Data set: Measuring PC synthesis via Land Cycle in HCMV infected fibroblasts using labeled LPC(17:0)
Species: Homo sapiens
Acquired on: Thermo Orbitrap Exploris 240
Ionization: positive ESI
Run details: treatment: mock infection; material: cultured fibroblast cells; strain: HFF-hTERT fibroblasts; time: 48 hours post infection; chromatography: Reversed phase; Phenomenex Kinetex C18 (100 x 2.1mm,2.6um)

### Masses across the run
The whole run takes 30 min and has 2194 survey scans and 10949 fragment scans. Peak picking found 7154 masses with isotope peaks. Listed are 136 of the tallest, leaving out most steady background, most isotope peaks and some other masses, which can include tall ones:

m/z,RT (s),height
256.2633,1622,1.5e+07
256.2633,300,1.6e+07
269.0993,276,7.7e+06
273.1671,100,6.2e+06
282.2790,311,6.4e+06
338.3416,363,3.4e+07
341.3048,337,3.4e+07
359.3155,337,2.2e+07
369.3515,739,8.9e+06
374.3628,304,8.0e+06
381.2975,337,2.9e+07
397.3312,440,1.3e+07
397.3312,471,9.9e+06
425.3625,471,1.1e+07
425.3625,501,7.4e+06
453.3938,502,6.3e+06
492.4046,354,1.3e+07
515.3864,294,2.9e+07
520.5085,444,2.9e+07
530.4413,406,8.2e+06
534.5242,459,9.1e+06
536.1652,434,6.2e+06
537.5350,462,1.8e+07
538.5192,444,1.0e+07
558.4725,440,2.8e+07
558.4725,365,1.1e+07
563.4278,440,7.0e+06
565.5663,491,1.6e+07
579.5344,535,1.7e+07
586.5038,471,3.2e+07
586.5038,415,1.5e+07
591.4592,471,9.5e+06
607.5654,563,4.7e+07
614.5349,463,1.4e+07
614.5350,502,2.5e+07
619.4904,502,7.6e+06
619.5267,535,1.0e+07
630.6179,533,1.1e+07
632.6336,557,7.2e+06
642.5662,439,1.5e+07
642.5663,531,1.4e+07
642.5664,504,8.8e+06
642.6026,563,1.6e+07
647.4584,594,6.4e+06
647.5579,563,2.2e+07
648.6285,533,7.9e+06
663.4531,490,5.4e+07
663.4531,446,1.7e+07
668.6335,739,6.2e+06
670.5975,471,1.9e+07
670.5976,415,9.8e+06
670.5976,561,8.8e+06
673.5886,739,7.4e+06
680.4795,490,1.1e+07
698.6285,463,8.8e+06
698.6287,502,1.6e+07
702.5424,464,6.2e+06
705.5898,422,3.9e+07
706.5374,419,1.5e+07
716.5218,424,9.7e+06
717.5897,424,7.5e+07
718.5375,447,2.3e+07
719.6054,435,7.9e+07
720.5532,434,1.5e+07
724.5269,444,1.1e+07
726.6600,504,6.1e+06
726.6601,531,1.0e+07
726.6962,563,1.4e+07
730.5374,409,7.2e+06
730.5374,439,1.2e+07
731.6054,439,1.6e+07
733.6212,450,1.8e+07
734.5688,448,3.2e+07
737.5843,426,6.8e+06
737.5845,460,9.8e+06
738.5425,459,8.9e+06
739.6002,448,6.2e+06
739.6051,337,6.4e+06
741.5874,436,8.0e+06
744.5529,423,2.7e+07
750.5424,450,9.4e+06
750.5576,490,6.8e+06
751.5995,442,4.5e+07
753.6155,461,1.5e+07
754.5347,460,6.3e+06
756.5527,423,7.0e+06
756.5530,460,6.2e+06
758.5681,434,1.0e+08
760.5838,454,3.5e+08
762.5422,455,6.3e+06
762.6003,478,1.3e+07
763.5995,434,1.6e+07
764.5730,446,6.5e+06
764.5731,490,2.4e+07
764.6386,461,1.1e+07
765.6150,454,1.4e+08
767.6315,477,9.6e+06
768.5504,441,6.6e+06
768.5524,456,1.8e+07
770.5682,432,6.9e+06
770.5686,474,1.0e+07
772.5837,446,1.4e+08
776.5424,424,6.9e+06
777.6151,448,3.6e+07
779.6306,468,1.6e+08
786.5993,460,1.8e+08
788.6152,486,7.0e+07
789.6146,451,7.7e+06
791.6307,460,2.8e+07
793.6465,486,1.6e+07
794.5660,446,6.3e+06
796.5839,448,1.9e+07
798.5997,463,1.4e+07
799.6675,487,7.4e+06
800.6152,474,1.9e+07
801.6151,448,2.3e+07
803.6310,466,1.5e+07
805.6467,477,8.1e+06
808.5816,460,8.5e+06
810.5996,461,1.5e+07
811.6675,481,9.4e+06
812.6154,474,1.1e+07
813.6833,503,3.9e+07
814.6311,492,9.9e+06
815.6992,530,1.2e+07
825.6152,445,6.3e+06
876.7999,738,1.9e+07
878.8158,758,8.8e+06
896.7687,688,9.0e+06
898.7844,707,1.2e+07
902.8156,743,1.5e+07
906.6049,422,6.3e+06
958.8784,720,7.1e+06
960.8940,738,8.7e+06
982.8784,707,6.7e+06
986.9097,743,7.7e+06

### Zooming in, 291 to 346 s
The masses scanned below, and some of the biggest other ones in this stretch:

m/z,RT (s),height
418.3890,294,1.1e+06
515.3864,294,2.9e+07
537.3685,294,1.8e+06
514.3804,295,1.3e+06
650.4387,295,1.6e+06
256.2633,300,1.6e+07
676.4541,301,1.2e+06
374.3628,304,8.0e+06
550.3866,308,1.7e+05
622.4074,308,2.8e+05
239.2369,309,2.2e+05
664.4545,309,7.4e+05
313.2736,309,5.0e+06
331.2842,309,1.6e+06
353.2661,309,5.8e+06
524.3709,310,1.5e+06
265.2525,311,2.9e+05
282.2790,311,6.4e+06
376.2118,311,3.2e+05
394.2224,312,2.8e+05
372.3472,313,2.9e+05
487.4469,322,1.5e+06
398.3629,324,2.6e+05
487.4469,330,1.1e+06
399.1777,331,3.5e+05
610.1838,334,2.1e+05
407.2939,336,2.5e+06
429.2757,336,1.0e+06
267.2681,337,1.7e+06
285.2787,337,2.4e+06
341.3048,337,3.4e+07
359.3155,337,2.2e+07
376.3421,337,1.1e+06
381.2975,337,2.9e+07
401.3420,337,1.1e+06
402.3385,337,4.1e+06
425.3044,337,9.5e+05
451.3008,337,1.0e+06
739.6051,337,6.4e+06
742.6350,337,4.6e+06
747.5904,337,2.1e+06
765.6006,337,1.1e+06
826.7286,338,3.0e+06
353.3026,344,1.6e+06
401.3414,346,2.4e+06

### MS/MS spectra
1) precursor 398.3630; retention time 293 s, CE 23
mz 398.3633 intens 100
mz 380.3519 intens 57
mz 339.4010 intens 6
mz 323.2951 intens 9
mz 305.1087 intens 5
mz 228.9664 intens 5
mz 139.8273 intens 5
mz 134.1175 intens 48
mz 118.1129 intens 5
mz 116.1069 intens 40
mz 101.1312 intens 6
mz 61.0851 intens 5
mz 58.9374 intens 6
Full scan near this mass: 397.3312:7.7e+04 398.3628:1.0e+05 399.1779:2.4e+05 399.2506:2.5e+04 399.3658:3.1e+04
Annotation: Precursor loses H2O to 380.3519. Fragment formulas: 380.3519 C24H46NO2+, 323.2951 C21H39O2+, 134.1175 C6H16NO2+, 116.1069 C6H14NO+. Tentatively the lipid FA 18:1 amide of diisopropanolamine (C24H47NO3, [M+H]+).

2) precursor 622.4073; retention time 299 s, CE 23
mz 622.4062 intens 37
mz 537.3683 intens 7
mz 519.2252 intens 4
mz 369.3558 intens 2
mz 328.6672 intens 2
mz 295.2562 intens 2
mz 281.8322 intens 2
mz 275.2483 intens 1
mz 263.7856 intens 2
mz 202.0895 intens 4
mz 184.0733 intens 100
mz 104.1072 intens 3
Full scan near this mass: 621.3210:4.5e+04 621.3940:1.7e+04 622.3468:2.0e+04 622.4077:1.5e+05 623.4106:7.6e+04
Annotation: Tentatively the lipid PC 23:1;O (C31H60NO9P, [M+H]+).

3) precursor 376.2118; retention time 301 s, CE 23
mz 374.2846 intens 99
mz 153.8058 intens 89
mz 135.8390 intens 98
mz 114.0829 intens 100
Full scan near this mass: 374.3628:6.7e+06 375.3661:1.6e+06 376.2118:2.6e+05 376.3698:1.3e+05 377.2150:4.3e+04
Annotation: Best ion formula, uncertain: C21H30NO5+. This scan alone may not settle the call.

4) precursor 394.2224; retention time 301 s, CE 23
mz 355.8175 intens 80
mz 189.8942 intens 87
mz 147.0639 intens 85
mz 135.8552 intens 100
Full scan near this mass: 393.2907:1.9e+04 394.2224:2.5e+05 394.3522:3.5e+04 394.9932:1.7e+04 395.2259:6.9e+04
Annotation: Best ion formula, uncertain: C21H32NO6+. This ion alone may not settle the call.

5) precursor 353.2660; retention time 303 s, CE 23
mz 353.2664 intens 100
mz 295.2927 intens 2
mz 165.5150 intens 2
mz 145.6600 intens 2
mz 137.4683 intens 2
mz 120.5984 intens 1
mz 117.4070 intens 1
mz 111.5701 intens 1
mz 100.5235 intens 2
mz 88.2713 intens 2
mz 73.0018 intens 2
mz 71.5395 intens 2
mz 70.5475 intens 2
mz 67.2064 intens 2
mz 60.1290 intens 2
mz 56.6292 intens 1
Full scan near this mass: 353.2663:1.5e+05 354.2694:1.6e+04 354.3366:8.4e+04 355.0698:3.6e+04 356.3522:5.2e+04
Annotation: Best ion formula, uncertain: C19H38NaO4+. This ion alone may not settle the call.

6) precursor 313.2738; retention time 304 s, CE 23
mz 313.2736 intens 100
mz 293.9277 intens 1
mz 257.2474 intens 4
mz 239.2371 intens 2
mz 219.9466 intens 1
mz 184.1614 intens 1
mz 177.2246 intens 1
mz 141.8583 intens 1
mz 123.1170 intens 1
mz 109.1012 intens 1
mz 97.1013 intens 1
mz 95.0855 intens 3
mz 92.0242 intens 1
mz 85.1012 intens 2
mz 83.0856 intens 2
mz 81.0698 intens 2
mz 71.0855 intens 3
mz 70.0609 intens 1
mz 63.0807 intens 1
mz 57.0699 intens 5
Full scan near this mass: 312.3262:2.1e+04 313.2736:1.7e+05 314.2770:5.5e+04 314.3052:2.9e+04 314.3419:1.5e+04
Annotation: Peaks explained: 257.2474 C16H33O2+, 95.0855 C7H11+, 83.0856 C6H11+, 81.0698 C6H9+, 71.0855 C5H11+, 57.0699 C4H9+. Probably MG 16:0, C19H38O4, as [M+H-H2O]+.

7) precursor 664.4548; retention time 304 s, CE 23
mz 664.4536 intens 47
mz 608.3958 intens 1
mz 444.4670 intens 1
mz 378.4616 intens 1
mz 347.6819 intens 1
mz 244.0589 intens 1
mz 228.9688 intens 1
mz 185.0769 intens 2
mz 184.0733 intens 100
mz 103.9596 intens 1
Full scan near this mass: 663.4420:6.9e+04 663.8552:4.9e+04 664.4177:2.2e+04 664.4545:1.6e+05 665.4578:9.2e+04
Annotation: C34H67NO9P+; most likely C34H66NO9P as [M+H]+. No structure assigned.

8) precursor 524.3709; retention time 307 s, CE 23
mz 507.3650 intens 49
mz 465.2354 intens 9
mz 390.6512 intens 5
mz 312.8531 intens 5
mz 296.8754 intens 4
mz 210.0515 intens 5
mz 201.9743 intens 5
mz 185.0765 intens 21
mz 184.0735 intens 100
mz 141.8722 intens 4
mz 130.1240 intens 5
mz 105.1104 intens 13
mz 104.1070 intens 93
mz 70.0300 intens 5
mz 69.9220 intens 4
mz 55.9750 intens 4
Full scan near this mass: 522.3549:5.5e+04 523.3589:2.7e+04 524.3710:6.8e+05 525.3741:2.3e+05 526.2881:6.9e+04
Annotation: Fragment formulas: 184.0735 C5H15NO4P+, 104.1070 C5H14NO+. Level 3: LPC 18:0 | C26H54NO7P | [M+H]+. The spectrum gives chain length, not branching or attachment site.

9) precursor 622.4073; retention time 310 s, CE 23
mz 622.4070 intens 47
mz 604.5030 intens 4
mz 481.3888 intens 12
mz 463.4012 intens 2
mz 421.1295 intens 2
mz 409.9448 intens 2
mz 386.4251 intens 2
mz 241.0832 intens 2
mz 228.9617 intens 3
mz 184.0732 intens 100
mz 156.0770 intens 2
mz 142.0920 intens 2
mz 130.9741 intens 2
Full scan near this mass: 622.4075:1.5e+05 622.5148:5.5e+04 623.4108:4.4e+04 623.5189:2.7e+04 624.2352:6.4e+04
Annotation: Ion formula C31H61NO9P+; adduct and structure open.

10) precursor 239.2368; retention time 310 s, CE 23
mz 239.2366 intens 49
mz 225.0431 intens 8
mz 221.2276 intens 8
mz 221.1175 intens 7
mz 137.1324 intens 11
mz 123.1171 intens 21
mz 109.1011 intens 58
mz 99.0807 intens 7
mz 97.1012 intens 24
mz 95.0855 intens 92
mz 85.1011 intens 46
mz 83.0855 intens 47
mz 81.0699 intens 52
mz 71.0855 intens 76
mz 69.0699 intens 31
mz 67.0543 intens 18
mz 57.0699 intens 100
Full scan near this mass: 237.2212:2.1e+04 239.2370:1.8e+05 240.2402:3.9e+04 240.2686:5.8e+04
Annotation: Elutes with scan 6, which has this ion among its fragments, so it may be a piece formed before the scan. Going by this scan only: Peaks explained: 95.0855 C7H11+, 71.0855 C5H11+, 57.0699 C4H9+. Ion formula C16H31O+; adduct and structure open.

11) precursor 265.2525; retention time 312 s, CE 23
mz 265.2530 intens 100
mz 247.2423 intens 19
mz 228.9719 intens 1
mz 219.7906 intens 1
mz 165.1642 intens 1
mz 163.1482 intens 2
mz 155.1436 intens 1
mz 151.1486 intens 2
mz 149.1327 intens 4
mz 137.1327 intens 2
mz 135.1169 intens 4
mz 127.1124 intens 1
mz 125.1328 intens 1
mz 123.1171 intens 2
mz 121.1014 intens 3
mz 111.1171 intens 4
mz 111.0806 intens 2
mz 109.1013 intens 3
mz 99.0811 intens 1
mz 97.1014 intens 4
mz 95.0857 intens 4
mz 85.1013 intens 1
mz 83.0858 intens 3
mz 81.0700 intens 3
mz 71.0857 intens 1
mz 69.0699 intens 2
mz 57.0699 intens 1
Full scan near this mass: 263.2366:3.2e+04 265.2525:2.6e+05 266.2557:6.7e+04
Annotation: Ion formula C18H33O+; adduct and structure open.

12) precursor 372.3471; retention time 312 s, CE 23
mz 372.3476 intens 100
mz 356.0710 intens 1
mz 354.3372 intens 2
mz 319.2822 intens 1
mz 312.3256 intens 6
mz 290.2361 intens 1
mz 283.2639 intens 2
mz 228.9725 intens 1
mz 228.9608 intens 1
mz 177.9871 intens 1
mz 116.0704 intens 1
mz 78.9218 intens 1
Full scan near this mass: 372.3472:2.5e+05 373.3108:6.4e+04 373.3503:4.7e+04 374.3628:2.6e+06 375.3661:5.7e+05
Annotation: Fragment formulas: 354.3372 C22H44NO2+, 312.3256 C20H42NO+, 283.2639 C18H35O2+, 116.0704 C5H10NO2+. Ion formula C22H46NO3+; adduct and structure open.
Structure candidates, most likely first:
3-oxodocosanoic acid, CCCCCCCCCCCCCCCCCCCC(=O)CC(=O)O as [M+NH4]+, p=26%
N-(2-hydroxyethyl)-N-(2-hydroxyoctadecyl)acetamide, CCCCCCCCCCCCCCCCC(O)CN(CCO)C(C)=O as [M+H]+, p=5%
N-[(4S,5R)-1,5-dihydroxyicosan-4-yl]acetamide, CCCCCCCCCCCCCCCC(O)C(CCCO)NC(C)=O as [M+H]+, p=5%
other, p=64%

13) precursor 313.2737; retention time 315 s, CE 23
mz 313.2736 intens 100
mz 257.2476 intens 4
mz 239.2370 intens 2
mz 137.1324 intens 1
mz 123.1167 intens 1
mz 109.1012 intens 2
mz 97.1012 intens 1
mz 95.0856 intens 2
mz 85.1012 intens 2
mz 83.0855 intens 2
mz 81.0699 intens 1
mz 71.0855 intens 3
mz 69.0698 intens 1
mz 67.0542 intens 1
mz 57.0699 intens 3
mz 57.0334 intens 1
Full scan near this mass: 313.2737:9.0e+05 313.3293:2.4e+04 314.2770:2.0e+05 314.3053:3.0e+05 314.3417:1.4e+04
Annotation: Fragments: 257.2476 C16H33O2+, 239.2370 C16H31O+, 71.0855 C5H11+, 57.0699 C4H9+. Lipid MG 16:0 (C19H38O4, [M+H-H2O]+); chains and positions are not fixed.

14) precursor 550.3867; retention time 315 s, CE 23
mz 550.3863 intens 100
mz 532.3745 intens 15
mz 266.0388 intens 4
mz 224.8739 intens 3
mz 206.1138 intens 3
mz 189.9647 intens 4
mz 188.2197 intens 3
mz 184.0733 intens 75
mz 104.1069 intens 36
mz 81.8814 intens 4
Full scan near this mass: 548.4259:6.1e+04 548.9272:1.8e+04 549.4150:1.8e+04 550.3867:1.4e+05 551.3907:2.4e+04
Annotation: lysophosphatidylcholine; LPC 20:1; C28H56NO7P; [M+H]+. The chain is known only by its carbons and double bonds.

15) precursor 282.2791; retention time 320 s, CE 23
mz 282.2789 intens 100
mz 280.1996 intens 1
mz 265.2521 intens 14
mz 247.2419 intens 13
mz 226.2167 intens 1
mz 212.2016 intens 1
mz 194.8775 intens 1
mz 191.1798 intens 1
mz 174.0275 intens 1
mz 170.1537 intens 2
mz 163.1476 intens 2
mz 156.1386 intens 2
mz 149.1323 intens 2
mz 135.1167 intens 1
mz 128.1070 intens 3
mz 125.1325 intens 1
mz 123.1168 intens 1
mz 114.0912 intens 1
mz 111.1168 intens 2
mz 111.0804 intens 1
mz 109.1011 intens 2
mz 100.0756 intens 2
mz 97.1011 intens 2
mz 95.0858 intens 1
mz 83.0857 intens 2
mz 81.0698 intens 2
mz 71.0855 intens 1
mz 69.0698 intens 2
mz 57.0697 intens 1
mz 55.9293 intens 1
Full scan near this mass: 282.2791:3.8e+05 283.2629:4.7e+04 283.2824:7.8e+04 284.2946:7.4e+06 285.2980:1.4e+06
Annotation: Peaks explained: 265.2521 C18H33O+, 247.2419 C18H31+, 149.1323 C11H17+, 128.1070 C7H14NO+, 97.1011 C7H13+, 83.0857 C6H11+. Level 3: C18H35NO | [M+H]+ | FA 18:1 amide or isomer.

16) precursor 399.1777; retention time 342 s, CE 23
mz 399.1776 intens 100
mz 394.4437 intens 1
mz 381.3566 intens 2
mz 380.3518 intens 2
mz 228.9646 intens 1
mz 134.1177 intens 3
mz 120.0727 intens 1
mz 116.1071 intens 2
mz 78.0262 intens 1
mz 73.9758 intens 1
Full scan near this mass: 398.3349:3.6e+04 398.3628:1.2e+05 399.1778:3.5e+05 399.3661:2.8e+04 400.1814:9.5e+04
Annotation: No annotation.

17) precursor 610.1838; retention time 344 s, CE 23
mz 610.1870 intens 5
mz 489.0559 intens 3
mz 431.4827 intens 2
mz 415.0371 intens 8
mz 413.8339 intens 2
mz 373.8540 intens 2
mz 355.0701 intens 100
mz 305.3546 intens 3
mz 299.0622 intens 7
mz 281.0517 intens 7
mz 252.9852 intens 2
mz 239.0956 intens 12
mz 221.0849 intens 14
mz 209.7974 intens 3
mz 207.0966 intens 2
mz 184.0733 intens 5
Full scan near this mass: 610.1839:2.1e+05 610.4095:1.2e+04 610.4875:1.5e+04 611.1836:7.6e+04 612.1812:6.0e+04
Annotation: Likely siloxane background ion.

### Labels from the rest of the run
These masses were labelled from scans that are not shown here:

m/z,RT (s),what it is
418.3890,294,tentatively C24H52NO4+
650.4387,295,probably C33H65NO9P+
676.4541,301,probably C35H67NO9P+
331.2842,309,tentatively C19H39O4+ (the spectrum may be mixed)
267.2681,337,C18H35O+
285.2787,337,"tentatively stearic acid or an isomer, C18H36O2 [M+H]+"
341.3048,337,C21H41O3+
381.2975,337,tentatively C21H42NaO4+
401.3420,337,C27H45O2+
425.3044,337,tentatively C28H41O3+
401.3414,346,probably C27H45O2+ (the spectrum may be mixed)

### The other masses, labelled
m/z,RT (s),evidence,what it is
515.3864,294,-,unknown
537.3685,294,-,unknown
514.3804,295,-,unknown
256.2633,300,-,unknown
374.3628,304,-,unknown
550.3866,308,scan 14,"LPC 20:1, C28H56NO7P [M+H]+"
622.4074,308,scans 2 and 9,"tentatively PC 23:1;O, C31H60NO9P [M+H]+"
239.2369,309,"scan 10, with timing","C16H31O+, probably an in-source fragment of the molecule that gives 313.2736 (likely MG 16:0)"
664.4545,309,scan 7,probably C34H66NO9P [M+H]+
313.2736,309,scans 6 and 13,"likely MG 16:0, C19H38O4 [M+H-H2O]+"
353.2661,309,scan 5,tentatively C19H38NaO4+
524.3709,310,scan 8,"LPC 18:0, C26H54NO7P [M+H]+"
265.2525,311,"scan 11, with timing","probably [M+H-NH3]+ of the molecule that gives 282.2790 (tentatively FA 18:1 amide or an isomer), usually a lab contaminant"
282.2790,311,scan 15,"tentatively FA 18:1 amide or an isomer, C18H35NO [M+H]+, usually a lab contaminant"
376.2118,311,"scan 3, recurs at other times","tentatively C21H30NO5+ (perhaps background, or a peak's tail)"
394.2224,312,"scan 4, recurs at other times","tentatively C21H32NO6+ (perhaps background, or a peak's tail)"
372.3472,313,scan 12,C22H46NO3+
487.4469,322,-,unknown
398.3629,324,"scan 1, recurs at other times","tentatively FA 18:1 amide of diisopropanolamine, C24H47NO3 [M+H]+, usually a lab contaminant (perhaps background, or a peak's tail)"
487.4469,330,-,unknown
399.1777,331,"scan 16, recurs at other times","unknown (perhaps background, or a peak's tail)"
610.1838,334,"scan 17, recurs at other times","probably a siloxane background ion (perhaps background, or a peak's tail)"
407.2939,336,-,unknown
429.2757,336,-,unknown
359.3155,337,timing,probably [M+H]+ of the molecule that gives 381.2975 (tentatively C21H42O4)
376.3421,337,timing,probably [M+NH4]+ of the molecule that gives 381.2975 (tentatively C21H42O4)
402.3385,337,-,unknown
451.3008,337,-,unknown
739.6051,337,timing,probably [2M+Na]+ of the molecule that gives 381.2975 (tentatively C21H42O4)
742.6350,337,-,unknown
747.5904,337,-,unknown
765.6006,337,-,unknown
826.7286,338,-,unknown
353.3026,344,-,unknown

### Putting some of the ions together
- At 309 s, 2 masses probably come from one molecule, likely MG 16:0 (C19H38O4): 313.2736 [M+H-H2O]+ and 239.2369 fragment.
- At 311 s, 2 masses probably come from one molecule, tentatively FA 18:1 amide or an isomer (C18H35NO), usually a lab contaminant: 282.2790 [M+H]+ and 265.2525 [M+H-NH3]+.
- At 337 s, 4 masses probably come from one molecule, C21H42O4: 381.2975 [M+Na]+, 359.3155 [M+H]+, 376.3421 [M+NH4]+ and 739.6051 [2M+Na]+.